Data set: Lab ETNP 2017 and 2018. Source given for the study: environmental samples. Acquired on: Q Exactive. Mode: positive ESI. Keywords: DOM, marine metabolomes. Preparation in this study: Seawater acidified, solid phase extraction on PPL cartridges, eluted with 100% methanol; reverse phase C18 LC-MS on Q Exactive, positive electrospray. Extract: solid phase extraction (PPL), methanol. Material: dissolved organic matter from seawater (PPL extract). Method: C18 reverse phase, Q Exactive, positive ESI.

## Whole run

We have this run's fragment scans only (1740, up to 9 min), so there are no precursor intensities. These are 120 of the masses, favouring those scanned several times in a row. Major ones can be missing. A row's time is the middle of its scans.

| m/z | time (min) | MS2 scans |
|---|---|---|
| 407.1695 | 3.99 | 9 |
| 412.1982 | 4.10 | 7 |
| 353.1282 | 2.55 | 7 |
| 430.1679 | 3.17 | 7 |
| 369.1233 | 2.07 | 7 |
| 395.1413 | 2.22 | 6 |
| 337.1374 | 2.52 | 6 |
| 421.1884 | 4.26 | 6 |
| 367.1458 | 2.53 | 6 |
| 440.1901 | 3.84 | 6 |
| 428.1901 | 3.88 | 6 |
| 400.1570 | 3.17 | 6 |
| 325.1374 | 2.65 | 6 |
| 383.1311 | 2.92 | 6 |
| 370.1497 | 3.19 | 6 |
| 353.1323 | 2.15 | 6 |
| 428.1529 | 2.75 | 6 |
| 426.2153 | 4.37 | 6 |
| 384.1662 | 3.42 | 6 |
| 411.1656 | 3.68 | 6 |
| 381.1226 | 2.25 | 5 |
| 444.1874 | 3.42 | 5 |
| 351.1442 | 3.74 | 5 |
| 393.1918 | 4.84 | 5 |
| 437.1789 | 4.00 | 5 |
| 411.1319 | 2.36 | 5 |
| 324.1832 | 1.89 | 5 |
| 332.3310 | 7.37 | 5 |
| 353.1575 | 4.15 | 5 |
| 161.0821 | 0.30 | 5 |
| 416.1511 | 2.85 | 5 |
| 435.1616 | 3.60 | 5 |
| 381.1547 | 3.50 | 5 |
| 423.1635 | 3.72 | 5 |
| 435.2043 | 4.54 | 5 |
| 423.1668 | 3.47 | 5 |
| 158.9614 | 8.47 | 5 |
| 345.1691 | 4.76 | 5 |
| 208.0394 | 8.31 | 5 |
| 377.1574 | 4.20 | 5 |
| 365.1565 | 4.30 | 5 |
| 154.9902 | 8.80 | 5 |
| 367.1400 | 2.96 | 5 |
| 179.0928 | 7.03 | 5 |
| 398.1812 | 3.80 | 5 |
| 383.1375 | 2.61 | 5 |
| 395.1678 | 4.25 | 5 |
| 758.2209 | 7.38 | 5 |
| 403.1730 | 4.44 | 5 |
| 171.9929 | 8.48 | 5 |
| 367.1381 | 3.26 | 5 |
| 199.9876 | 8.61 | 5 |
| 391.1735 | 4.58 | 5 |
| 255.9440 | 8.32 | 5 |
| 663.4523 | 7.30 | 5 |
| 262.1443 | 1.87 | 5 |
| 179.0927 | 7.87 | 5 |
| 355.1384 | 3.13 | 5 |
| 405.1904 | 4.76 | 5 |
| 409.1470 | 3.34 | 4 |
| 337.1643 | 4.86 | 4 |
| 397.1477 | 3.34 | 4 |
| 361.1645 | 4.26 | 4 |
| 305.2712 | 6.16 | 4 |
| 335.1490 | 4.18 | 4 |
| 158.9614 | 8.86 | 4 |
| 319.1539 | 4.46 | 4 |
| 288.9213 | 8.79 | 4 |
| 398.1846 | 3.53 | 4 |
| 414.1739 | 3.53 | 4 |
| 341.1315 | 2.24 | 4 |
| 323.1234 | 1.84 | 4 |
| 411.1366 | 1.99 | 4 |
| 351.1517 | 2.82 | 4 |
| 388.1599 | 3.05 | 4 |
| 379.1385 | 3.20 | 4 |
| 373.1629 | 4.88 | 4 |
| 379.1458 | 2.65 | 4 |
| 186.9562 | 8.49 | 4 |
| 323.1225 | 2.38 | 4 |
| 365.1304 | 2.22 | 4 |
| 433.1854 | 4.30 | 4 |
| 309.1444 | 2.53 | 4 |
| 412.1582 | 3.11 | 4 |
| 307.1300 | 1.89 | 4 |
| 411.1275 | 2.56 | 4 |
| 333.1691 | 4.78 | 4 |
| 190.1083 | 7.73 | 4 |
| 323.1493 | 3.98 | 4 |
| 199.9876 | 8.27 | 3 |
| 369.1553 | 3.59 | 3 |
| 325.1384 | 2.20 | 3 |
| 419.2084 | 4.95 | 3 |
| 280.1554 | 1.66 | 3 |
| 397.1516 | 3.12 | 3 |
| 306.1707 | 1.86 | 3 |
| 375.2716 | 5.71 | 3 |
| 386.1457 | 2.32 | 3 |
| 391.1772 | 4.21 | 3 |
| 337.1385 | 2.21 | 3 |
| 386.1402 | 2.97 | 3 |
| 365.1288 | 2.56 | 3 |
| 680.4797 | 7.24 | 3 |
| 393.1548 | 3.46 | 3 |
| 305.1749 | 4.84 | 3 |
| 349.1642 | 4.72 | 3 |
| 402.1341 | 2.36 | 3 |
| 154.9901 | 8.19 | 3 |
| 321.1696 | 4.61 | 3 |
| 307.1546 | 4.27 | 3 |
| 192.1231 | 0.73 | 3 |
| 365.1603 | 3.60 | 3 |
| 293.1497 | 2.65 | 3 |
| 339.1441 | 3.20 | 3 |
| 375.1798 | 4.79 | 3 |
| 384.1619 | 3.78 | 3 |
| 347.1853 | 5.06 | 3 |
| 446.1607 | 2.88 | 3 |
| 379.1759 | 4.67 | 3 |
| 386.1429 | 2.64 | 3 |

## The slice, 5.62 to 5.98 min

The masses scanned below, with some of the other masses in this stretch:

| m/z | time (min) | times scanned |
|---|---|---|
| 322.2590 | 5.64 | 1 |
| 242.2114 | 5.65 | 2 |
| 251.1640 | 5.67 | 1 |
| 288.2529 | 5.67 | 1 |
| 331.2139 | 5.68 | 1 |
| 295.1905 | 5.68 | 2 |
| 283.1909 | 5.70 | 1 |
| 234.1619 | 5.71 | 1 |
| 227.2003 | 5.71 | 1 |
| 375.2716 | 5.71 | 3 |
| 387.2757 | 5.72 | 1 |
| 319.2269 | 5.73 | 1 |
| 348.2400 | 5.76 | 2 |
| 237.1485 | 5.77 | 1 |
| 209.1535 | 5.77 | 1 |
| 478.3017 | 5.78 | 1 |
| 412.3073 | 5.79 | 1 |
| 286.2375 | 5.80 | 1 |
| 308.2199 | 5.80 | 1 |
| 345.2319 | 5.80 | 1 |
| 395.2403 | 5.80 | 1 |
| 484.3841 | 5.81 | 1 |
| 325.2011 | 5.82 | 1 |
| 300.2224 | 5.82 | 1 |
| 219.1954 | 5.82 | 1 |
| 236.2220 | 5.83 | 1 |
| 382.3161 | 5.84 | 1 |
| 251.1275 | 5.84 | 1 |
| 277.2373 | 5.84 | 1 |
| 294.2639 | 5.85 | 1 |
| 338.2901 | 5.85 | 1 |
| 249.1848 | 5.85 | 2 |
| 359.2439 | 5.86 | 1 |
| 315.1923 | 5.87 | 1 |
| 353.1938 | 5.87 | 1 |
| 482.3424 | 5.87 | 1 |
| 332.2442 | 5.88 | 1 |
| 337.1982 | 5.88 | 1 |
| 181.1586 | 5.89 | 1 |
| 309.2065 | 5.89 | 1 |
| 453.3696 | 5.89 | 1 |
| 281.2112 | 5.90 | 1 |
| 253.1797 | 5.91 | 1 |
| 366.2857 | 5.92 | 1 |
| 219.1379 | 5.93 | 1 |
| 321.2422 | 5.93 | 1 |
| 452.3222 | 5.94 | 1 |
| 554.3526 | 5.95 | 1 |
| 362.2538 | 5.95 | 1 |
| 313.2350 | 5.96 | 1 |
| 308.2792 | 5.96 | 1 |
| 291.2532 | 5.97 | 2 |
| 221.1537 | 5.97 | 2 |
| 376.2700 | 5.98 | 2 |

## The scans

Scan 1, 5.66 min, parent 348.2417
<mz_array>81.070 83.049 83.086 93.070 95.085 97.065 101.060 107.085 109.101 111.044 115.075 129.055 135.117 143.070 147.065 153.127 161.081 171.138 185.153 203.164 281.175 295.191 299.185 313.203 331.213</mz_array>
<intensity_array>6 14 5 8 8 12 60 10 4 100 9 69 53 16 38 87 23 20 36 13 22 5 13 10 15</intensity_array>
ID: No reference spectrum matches. No confident formula. By mass alone: 171.138 C10H19O2+, 153.127 C10H17O+, 147.065 C6H11O4+, 143.070 C7H11O3+, 135.117 C10H15+, 129.055 C6H9O3+, 115.075 C6H11O2+, 111.044 C6H7O2+, 107.085 C8H11+, 101.060 C5H9O2+, 97.065 C6H9O+, 95.085 C7H11+, 93.070 C7H9+, 83.049 C5H7O+, 81.070 C6H9+.

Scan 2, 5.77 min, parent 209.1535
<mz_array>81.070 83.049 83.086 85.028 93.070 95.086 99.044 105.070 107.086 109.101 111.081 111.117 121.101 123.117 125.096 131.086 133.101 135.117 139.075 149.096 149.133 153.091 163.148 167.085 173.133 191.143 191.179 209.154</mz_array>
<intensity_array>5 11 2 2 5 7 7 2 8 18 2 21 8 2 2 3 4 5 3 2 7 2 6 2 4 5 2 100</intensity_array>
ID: The ion is C13H21O2+. A better scan would help confirm this.
Peak formulas, by exact mass:
  81.070 C6H9+
  83.049 C5H7O+
  83.086 C6H11+
  85.028 C4H5O2+
  93.070 C7H9+
  95.086 C7H11+
  99.044 C5H7O2+
  105.070 C8H9+
  107.086 C8H11+
  109.101 C8H13+
  111.081 C7H11O+ (loss of C6H10O)
  111.117 C8H15+ (loss of C5H6O2)
  121.101 C9H13+ (loss of C4H8O2)
  123.117 C9H15+ (loss of C4H6O2)
  125.096 C8H13O+ (loss of C5H8O)
  131.086 C10H11+
  133.101 C10H13+ (loss of C3H8O2)
  135.117 C10H15+ (loss of C3H6O2)
  139.075 C8H11O2+ (loss of C5H10)
  149.096 C10H13O+ (loss of C3H8O)
  149.133 C11H17+ (loss of C2H4O2)
  153.091 C9H13O2+ (loss of C4H8)
  163.148 C12H19+ (loss of CH2O2)
  173.133 C13H17+ (loss of 2 H2O)
  191.143 C13H19O+ (loss of H2O)
  209.154 precursor

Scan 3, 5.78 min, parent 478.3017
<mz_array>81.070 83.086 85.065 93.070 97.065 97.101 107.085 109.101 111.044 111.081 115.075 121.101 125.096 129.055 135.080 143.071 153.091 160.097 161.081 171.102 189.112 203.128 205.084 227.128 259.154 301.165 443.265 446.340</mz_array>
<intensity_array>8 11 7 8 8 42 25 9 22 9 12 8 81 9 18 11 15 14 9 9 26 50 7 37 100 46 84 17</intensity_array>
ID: Ion formula probably C23H44NO9+.
Peak formulas, by exact mass:
  81.070 C6H9+
  83.086 C6H11+
  85.065 C5H9O+
  93.070 C7H9+
  97.065 C6H9O+
  97.101 C7H13+
  107.085 C8H11+
  109.101 C8H13+
  111.044 C6H7O2+
  111.081 C7H11O+
  115.075 C6H11O2+
  121.101 C9H13+
  125.096 C8H13O+
  129.055 C6H9O3+
  135.080 C9H11O+
  143.071 C7H11O3+
  153.091 C9H13O2+
  160.097 C7H14NO3+
  161.081 C7H13O4+
  171.102 C9H15O3+
  189.112 C9H17O4+
  203.128 C10H19O4+
  227.128 C12H19O4+
  259.154 C13H23O5+
  301.165 C15H25O6+
  443.265 C23H39O8+ (loss of H2O + NH3)

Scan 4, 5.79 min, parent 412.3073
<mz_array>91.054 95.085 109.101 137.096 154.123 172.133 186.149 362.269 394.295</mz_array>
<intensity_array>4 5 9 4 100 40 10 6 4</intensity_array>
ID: Ion C23H42NO5+, likely [M+H]+ of C23H41NO5; structure open.
Peak formulas, by exact mass:
  91.054 C7H7+
  95.085 C7H11+
  109.101 C8H13+
  137.096 C9H13O+
  154.123 C9H16NO+
  172.133 C9H18NO2+
  186.149 C10H20NO2+
  362.269 C22H36NO3+
  394.295 C23H40NO4+ (loss of H2O)

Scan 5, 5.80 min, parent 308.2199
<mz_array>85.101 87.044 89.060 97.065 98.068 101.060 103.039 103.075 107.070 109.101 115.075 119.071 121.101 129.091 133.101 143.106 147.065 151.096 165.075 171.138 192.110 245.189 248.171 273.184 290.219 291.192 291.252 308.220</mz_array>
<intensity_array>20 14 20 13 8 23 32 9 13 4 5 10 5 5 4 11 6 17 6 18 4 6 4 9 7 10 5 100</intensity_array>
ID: Ion C16H31NNaO3+, likely [M+Na]+ of C16H31NO3; structure open. Another ion of the same compound would help confirm this.
Peak formulas, by exact mass:
  85.101 C6H13+
  87.044 C4H7O2+
  97.065 C6H9O+
  101.060 C5H9O2+
  103.039 C4H7O3+
  103.075 C5H11O2+
  107.070 C4H11O3+
  109.101 C8H13+
  115.075 C6H11O2+
  119.071 C5H11O3+
  121.101 C9H13+
  129.091 C7H13O2+
  133.101 C10H13+
  143.106 C8H15O2+
  171.138 C10H19O2+
  291.192 C16H28NaO3+ (loss of NH3)
  308.220 precursor

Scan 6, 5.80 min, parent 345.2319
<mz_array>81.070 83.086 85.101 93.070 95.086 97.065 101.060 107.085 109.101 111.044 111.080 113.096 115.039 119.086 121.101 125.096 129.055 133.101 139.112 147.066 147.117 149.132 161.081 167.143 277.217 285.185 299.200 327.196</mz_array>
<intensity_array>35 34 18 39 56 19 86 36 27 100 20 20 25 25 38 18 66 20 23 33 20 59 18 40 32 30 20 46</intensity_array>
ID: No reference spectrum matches. No confident formula. By mass alone: 167.143 C11H19O+, 149.132 C11H17+, 147.117 C11H15+, 139.112 C9H15O+, 133.101 C10H13+, 129.055 C6H9O3+, 125.096 C8H13O+, 121.101 C9H13+, 119.086 C9H11+, 115.039 C5H7O3+, 113.096 C7H13O+, 111.080 C7H11O+, 111.044 C6H7O2+, 109.101 C8H13+, 107.085 C8H11+, 101.060 C5H9O2+, 97.065 C6H9O+, 95.086 C7H11+, 93.070 C7H9+, 85.101 C6H13+, 83.086 C6H11+, 81.070 C6H9+.

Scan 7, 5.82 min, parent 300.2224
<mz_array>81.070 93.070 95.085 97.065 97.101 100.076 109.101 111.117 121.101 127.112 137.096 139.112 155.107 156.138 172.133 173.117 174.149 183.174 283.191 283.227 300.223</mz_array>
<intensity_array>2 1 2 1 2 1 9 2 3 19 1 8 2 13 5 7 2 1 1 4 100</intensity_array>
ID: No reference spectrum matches. No confident formula. By mass alone: 100.076 C5H10NO+, 97.101 C7H13+, 97.065 C6H9O+, 95.085 C7H11+, 93.070 C7H9+, 81.070 C6H9+.

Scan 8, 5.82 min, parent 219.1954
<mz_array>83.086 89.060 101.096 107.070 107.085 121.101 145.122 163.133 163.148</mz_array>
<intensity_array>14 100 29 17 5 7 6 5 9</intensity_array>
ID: The ion is C12H27O3+. Likely class: Organooxygen compounds.
Peak formulas, by exact mass:
  83.086 C6H11+
  101.096 C6H13O+
  107.070 C4H11O3+
  107.085 C8H11+
  121.101 C9H13+
  145.122 C8H17O2+ (loss of C4H10O)
  163.133 C8H19O3+ (loss of C4H8)

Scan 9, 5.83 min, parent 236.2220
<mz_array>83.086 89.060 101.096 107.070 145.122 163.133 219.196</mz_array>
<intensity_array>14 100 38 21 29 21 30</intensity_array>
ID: Likely 1-[2-(2-butoxyethoxy)ethoxy]butane, CCCCOCCOCCOCCCC (C12H26O3, [M+NH4]+). Likely class: Organooxygen compounds.
Peak formulas, by exact mass:
  83.086 C6H11+
  101.096 C6H13O+
  107.070 C4H11O3+
  163.133 C8H19O3+ (loss of C4H11N)
  219.196 C12H27O3+ (loss of NH3)
Structure candidates for C12H26O3 [M+NH4]+, most likely first:
  1-[2-(2-butoxyethoxy)ethoxy]butane, CCCCOCCOCCOCCCC, p=0.80
  something else, p=0.20

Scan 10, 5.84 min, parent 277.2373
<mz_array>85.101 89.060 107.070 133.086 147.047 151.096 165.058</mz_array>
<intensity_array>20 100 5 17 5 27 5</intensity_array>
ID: Likely 2-[2-(2-nonoxyethoxy)ethoxy]ethanol, CCCCCCCCCOCCOCCOCCO (C15H32O4, [M+H]+). Likely class: Organooxygen compounds.
Peak formulas, by exact mass:
  85.101 C6H13+
  107.070 C4H11O3+
  151.096 C6H15O4+
Structure candidates for C15H32O4 [M+H]+, most likely first:
  2-[2-(2-nonoxyethoxy)ethoxy]ethanol, CCCCCCCCCOCCOCCOCCO, p=0.74
  2-[2-[2-(2-methyloctoxy)ethoxy]ethoxy]ethanol, CCCCCCC(C)COCCOCCOCCO, p=0.03
  something else, p=0.23

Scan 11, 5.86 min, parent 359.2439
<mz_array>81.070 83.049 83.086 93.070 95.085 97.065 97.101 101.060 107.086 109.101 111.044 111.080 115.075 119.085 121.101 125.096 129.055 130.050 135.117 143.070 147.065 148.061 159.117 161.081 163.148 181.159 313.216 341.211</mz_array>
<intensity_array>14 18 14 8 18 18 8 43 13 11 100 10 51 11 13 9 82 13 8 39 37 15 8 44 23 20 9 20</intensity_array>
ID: Ion C19H35O6+, likely [M+H]+ of C19H34O6; structure open. Likely class: Fatty Acyls.
Peak formulas, by exact mass:
  81.070 C6H9+
  83.049 C5H7O+
  83.086 C6H11+
  93.070 C7H9+
  95.085 C7H11+
  97.065 C6H9O+
  97.101 C7H13+
  101.060 C5H9O2+
  107.086 C8H11+
  109.101 C8H13+
  111.044 C6H7O2+
  111.080 C7H11O+
  115.075 C6H11O2+
  119.085 C9H11+
  121.101 C9H13+
  125.096 C8H13O+
  129.055 C6H9O3+
  135.117 C10H15+
  143.070 C7H11O3+
  147.065 C6H11O4+
  159.117 C12H15+
  161.081 C7H13O4+
  163.148 C12H19+
  181.159 C12H21O+

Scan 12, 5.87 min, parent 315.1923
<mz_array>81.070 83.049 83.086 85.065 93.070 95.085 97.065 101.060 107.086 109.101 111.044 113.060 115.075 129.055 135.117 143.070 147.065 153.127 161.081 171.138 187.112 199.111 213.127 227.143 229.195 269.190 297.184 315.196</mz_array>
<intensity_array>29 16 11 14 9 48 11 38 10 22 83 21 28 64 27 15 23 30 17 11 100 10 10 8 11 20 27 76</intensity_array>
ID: Comes out with scan 10, and the two masses fit one molecule, C15H32O4, as [M+H]+ there and [M+K]+ here. Without that clue: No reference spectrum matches. No confident formula. By mass alone: 171.138 C10H19O2+, 161.081 C7H13O4+, 153.127 C10H17O+, 147.065 C6H11O4+, 143.070 C7H11O3+, 135.117 C10H15+, 129.055 C6H9O3+, 115.075 C6H11O2+, 113.060 C6H9O2+, 111.044 C6H7O2+, 109.101 C8H13+, 107.086 C8H11+, 101.060 C5H9O2+, 97.065 C6H9O+, 95.085 C7H11+, 93.070 C7H9+, 85.065 C5H9O+, 83.086 C6H11+, 83.049 C5H7O+, 81.070 C6H9+.

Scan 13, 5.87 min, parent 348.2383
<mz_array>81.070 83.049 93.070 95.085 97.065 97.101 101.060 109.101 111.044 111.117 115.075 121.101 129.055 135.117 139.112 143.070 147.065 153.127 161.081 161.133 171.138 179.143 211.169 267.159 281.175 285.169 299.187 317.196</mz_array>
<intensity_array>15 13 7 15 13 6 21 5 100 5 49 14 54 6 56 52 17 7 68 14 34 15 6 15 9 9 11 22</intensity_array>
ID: Ion C17H34NO6+, likely [M+NH4]+ of C17H30O6; structure open. Likely class: Fatty Acyls.
Peak formulas, by exact mass:
  81.070 C6H9+
  83.049 C5H7O+
  93.070 C7H9+
  95.085 C7H11+
  97.065 C6H9O+
  97.101 C7H13+
  101.060 C5H9O2+
  109.101 C8H13+
  111.044 C6H7O2+
  111.117 C8H15+
  115.075 C6H11O2+
  121.101 C9H13+
  129.055 C6H9O3+
  135.117 C10H15+
  139.112 C9H15O+
  143.070 C7H11O3+
  147.065 C6H11O4+
  153.127 C10H17O+
  161.081 C7H13O4+
  161.133 C12H17+
  171.138 C10H19O2+
  179.143 C12H19O+
  211.169 C13H23O2+
  267.159 C15H23O4+
  281.175 C16H25O4+
  285.169 C15H25O5+
  317.196 C16H29O6+ (loss of CH5N)

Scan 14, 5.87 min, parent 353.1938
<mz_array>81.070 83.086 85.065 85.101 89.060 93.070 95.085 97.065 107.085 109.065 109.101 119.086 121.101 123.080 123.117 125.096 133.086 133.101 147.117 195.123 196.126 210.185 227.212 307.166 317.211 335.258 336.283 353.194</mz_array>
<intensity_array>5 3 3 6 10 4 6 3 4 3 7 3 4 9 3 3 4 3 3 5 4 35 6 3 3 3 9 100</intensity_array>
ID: Ion C17H30NaO6+, likely [M+Na]+ of C17H30O6; structure open. Likely class: Fatty Acyls. Another ion of the same compound would help confirm this.
Peak formulas, by exact mass:
  81.070 C6H9+
  83.086 C6H11+
  85.065 C5H9O+
  85.101 C6H13+
  89.060 C4H9O2+
  93.070 C7H9+
  95.085 C7H11+
  97.065 C6H9O+
  107.085 C8H11+
  109.065 C7H9O+
  109.101 C8H13+
  119.086 C9H11+
  121.101 C9H13+
  123.080 C8H11O+
  123.117 C9H15+
  125.096 C8H13O+
  133.086 C6H13O3+
  133.101 C10H13+
  147.117 C11H15+
  195.123 C8H19O5+
  353.194 precursor

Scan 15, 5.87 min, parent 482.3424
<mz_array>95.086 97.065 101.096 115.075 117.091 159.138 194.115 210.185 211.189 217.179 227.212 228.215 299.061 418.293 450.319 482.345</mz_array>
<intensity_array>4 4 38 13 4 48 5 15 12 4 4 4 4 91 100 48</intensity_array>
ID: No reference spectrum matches. No confident formula. By mass alone: 159.138 C9H19O2+, 115.075 C6H11O2+, 101.096 C6H13O+.

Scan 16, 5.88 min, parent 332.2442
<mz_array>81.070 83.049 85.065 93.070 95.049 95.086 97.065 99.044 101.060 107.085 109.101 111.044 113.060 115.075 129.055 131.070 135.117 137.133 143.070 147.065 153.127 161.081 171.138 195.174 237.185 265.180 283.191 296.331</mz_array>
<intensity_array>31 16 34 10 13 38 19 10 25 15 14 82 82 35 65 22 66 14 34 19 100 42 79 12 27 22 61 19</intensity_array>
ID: Ion C17H34NO5+, likely [M+NH4]+ of C17H30O5; structure open.
Peak formulas, by exact mass:
  81.070 C6H9+
  83.049 C5H7O+
  85.065 C5H9O+
  93.070 C7H9+
  95.049 C6H7O+
  95.086 C7H11+
  97.065 C6H9O+
  99.044 C5H7O2+
  101.060 C5H9O2+
  107.085 C8H11+
  109.101 C8H13+
  111.044 C6H7O2+
  113.060 C6H9O2+
  115.075 C6H11O2+
  129.055 C6H9O3+
  131.070 C6H11O3+
  135.117 C10H15+
  137.133 C10H17+
  143.070 C7H11O3+
  147.065 C6H11O4+
  153.127 C10H17O+
  161.081 C7H13O4+
  171.138 C10H19O2+
  195.174 C13H23O+
  237.185 C15H25O2+
  265.180 C16H25O3+
  283.191 C16H27O4+

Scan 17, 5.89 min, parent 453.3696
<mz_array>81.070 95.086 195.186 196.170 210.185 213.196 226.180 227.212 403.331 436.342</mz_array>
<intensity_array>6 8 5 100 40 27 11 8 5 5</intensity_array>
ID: Ion C26H49N2O4+, likely [M+H]+ of C26H48N2O4; structure open.
Peak formulas, by exact mass:
  81.070 C6H9+
  95.086 C7H11+
  195.186 C12H23N2+
  196.170 C12H22NO+
  210.185 C13H24NO+
  213.196 C12H25N2O+
  226.180 C13H24NO2+
  227.212 C13H27N2O+
  403.331 C25H43N2O2+
  436.342 C26H46NO4+ (loss of NH3)

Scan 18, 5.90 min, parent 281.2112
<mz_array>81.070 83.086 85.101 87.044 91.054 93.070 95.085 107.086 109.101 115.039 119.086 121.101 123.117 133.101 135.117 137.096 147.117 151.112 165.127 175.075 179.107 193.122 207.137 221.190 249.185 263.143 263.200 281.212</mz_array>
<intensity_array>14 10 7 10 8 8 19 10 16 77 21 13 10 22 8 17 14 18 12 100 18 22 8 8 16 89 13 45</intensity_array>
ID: Ion formula probably C17H29O3+.
Peak formulas, by exact mass:
  81.070 C6H9+
  83.086 C6H11+
  85.101 C6H13+
  87.044 C4H7O2+
  91.054 C7H7+
  93.070 C7H9+
  95.085 C7H11+
  107.086 C8H11+
  109.101 C8H13+
  115.039 C5H7O3+
  119.086 C9H11+
  121.101 C9H13+
  123.117 C9H15+
  133.101 C10H13+
  135.117 C10H15+
  137.096 C9H13O+
  147.117 C11H15+
  151.112 C10H15O+
  165.127 C11H17O+
  179.107 C11H15O2+
  193.122 C12H17O2+ (loss of C5H12O)
  207.137 C13H19O2+ (loss of C4H10O)
  221.190 C15H25O+ (loss of C2H4O2)
  249.185 C16H25O2+ (loss of CH4O)
  263.200 C17H27O2+ (loss of H2O)
  281.212 precursor

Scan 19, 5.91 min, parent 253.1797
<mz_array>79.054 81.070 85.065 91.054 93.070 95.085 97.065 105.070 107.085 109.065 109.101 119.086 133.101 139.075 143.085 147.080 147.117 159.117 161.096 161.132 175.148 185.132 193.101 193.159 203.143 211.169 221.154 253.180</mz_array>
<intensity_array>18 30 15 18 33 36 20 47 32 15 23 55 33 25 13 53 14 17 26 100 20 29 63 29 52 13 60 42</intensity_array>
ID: Ion C15H25O3+, likely [M+H]+ of C15H24O3; structure open.
Peak formulas, by exact mass:
  79.054 C6H7+
  81.070 C6H9+
  85.065 C5H9O+
  91.054 C7H7+
  93.070 C7H9+
  95.085 C7H11+
  97.065 C6H9O+
  105.070 C8H9+
  107.085 C8H11+
  109.065 C7H9O+
  109.101 C8H13+
  119.086 C9H11+
  133.101 C10H13+
  139.075 C8H11O2+
  147.117 C11H15+
  159.117 C12H15+
  161.132 C12H17+ (loss of C3H8O3)
  175.148 C13H19+ (loss of C2H6O3)
  185.132 C14H17+
  193.159 C13H21O+ (loss of C2H4O2)
  203.143 C14H19O+
  211.169 C13H23O2+ (loss of C2H2O)
  221.154 C14H21O2+ (loss of CH4O)
  253.180 precursor

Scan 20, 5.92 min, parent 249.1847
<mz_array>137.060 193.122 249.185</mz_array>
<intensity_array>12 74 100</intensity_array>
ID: Likely 3',5'-Bis(tert-butyl)-4'-hydroxyacetophenone, CC(=O)c1cc(C(C)(C)C)c(O)c(C(C)(C)C)c1 (C16H24O2, [M+H]+).
Peak formulas, by exact mass:
  137.060 C8H9O2+
  193.122 C12H17O2+ (loss of C4H8)
  249.185 precursor
Structure candidates for C16H24O2 [M+H]+, most likely first:
  3',5'-Bis(tert-butyl)-4'-hydroxyacetophenone, CC(=O)c1cc(C(C)(C)C)c(O)c(C(C)(C)C)c1, p=0.86
  1-(3,5-dibutyl-4-hydroxyphenyl)ethanone, CCCCc1cc(C(C)=O)cc(CCCC)c1O, p=0.04
  something else, p=0.10

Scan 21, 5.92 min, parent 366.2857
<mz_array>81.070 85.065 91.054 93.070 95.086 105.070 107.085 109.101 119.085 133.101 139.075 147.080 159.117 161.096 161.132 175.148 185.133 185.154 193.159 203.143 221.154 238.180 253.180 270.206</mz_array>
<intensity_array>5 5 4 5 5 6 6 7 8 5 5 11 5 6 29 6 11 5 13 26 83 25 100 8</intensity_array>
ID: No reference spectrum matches. No confident formula. By mass alone: 161.132 C12H17+, 119.085 C9H11+, 109.101 C8H13+, 107.085 C8H11+, 105.070 C8H9+, 95.086 C7H11+, 93.070 C7H9+.

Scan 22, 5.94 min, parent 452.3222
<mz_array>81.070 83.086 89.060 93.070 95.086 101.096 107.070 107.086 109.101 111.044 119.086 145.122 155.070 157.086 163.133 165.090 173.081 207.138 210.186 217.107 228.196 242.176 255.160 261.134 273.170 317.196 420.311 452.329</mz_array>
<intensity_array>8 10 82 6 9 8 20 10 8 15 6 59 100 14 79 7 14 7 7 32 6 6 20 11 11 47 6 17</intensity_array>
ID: [M+NH4]+ of C22H42O8; best candidate, uncertain: Bis[2-(2-butoxyethoxy)ethyl] hexandioate, CCCCOCCOCCOC(=O)CCCCC(=O)OCCOCCOCCCC.
Peak formulas, by exact mass:
  81.070 C6H9+
  83.086 C6H11+
  89.060 C4H9O2+
  93.070 C7H9+
  95.086 C7H11+
  101.096 C6H13O+
  107.070 C4H11O3+
  107.086 C8H11+
  109.101 C8H13+
  111.044 C6H7O2+
  119.086 C9H11+
  145.122 C8H17O2+
  155.070 C8H11O3+
  157.086 C8H13O3+
  163.133 C8H19O3+
  165.090 C10H13O2+
  173.081 C8H13O4+
  207.138 C13H19O2+
  210.186 C13H24NO+
  217.107 C10H17O5+
  228.196 C13H26NO2+
  242.176 C13H24NO3+
Structure candidates for C22H42O8 [M+NH4]+, most likely first:
  Bis[2-(2-butoxyethoxy)ethyl] hexandioate, CCCCOCCOCCOC(=O)CCCCC(=O)OCCOCCOCCCC, p=0.68
  bis[2-(2-butoxyethoxy)ethyl] 2-propylpropanedioate, CCCCOCCOCCOC(=O)C(CCC)C(=O)OCCOCCOCCCC, p=0.03
  something else, p=0.29

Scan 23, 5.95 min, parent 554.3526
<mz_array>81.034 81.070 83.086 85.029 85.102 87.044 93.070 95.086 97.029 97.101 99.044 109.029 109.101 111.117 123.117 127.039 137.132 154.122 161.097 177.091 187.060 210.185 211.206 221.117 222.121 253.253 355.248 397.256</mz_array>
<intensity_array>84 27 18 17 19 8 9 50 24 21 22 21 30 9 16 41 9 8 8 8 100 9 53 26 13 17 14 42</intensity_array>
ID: Ion C26H52NO11+, likely [M+NH4]+ of C26H48O11; structure open. Likely class: Saccharolipids.
Peak formulas, by exact mass:
  81.034 C5H5O+
  81.070 C6H9+
  83.086 C6H11+
  85.029 C4H5O2+
  85.102 C6H13+
  87.044 C4H7O2+
  93.070 C7H9+
  95.086 C7H11+
  97.029 C5H5O2+
  97.101 C7H13+
  99.044 C5H7O2+
  109.029 C6H5O2+
  109.101 C8H13+
  111.117 C8H15+
  123.117 C9H15+
  127.039 C6H7O3+
  137.132 C10H17+
  154.122 C9H16NO+
  161.097 C11H13O+
  177.091 C11H13O2+
  187.060 C8H11O5+
  210.185 C13H24NO+
  211.206 C14H27O+
  221.117 C13H17O3+
  253.253 C17H33O+

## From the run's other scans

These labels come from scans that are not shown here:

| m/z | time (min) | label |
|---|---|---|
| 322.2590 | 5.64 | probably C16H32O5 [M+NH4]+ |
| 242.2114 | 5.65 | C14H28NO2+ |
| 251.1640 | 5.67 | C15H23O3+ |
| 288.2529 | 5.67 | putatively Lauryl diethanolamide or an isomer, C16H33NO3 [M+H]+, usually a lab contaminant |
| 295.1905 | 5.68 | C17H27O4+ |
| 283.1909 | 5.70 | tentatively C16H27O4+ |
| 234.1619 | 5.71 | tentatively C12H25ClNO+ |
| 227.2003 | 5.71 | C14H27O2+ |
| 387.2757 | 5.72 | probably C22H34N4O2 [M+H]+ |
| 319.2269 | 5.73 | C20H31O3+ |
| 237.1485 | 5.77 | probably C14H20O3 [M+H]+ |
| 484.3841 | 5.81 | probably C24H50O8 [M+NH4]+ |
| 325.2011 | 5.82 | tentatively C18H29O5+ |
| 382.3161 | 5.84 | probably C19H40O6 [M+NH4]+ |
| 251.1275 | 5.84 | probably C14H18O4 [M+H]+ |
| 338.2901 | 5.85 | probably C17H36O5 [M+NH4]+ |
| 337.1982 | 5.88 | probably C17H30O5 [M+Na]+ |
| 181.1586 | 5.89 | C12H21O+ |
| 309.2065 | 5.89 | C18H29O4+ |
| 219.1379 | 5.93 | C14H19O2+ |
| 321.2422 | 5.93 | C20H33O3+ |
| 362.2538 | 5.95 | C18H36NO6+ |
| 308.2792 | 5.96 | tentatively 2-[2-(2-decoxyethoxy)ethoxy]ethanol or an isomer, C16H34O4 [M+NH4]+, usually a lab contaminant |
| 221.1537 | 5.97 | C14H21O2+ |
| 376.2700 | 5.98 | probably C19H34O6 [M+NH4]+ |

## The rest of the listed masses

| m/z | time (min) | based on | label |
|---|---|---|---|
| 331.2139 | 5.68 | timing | probably [M+H]+ of the molecule that gives 348.2400 (C17H30O6) |
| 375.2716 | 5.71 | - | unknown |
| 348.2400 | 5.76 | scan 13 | probably C17H30O6 [M+NH4]+ |
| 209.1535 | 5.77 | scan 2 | probably C13H21O2+ |
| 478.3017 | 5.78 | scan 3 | tentatively C23H44NO9+ |
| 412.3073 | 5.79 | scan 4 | probably C23H41NO5 [M+H]+ |
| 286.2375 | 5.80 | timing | probably [M+H]+ of the molecule that gives 308.2199 (C16H31NO3) |
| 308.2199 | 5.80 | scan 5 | probably C16H31NO3 [M+Na]+ |
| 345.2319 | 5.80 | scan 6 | unknown |
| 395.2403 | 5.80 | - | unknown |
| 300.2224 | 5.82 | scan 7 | unknown |
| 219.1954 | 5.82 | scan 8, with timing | probably [M+H]+ of the molecule that gives 236.2220 (likely 1-[2-(2-butoxyethoxy)ethoxy]butane), usually a lab contaminant |
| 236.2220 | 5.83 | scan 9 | likely 1-[2-(2-butoxyethoxy)ethoxy]butane, C12H26O3 [M+NH4]+, usually a lab contaminant |
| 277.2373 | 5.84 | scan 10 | likely 2-[2-(2-nonoxyethoxy)ethoxy]ethanol, C15H32O4 [M+H]+, usually a lab contaminant |
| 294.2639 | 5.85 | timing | probably [M+NH4]+ of the molecule that gives 277.2373 (likely 2-[2-(2-nonoxyethoxy)ethoxy]ethanol), usually a lab contaminant |
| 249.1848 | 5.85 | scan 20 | likely 3',5'-Bis(tert-butyl)-4'-hydroxyacetophenone, C16H24O2 [M+H]+, usually a lab contaminant |
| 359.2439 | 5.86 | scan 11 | probably C19H34O6 [M+H]+ |
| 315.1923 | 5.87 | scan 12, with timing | probably [M+K]+ of the molecule that gives 277.2373 (likely 2-[2-(2-nonoxyethoxy)ethoxy]ethanol), usually a lab contaminant |
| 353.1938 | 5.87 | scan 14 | probably C17H30O6 [M+Na]+ |
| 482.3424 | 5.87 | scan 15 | unknown |
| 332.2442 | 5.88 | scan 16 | probably C17H30O5 [M+NH4]+ |
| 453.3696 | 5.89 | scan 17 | probably C26H48N2O4 [M+H]+ |
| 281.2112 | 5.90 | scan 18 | tentatively C17H29O3+ |
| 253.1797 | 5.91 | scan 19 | probably C15H24O3 [M+H]+ |
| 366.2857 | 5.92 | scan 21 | unknown |
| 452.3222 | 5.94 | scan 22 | tentatively Bis[2-(2-butoxyethoxy)ethyl] hexandioate, C22H42O8 [M+NH4]+, usually a lab contaminant |
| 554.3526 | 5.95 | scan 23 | probably C26H48O11 [M+NH4]+ |
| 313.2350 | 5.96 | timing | probably [M+Na]+ of the molecule that gives 308.2792 (tentatively 2-[2-(2-decoxyethoxy)ethoxy]ethanol or an isomer), usually a lab contaminant |
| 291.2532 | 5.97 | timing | probably [M+H]+ of the molecule that gives 308.2792 (tentatively 2-[2-(2-decoxyethoxy)ethoxy]ethanol or an isomer), usually a lab contaminant |

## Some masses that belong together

- At 5.76 min, 2 masses probably come from one molecule, C17H30O6: 348.2400 [M+NH4]+ and 331.2139 [M+H]+.
- At 5.80 min, 2 masses probably come from one molecule, C16H31NO3: 308.2199 [M+Na]+ and 286.2375 [M+H]+.
- At 5.83 min, 2 masses probably come from one molecule, likely 1-[2-(2-butoxyethoxy)ethoxy]butane (C12H26O3), usually a lab contaminant: 236.2220 [M+NH4]+ and 219.1954 [M+H]+.
- At 5.84 min, 3 masses probably come from one molecule, likely 2-[2-(2-nonoxyethoxy)ethoxy]ethanol (C15H32O4), usually a lab contaminant: 277.2373 [M+H]+, 294.2639 [M+NH4]+ and 315.1923 [M+K]+.
- At 5.96 min, 3 masses probably come from one molecule, tentatively 2-[2-(2-decoxyethoxy)ethoxy]ethanol or an isomer (C16H34O4), usually a lab contaminant: 308.2792 [M+NH4]+, 291.2532 [M+H]+ and 313.2350 [M+Na]+.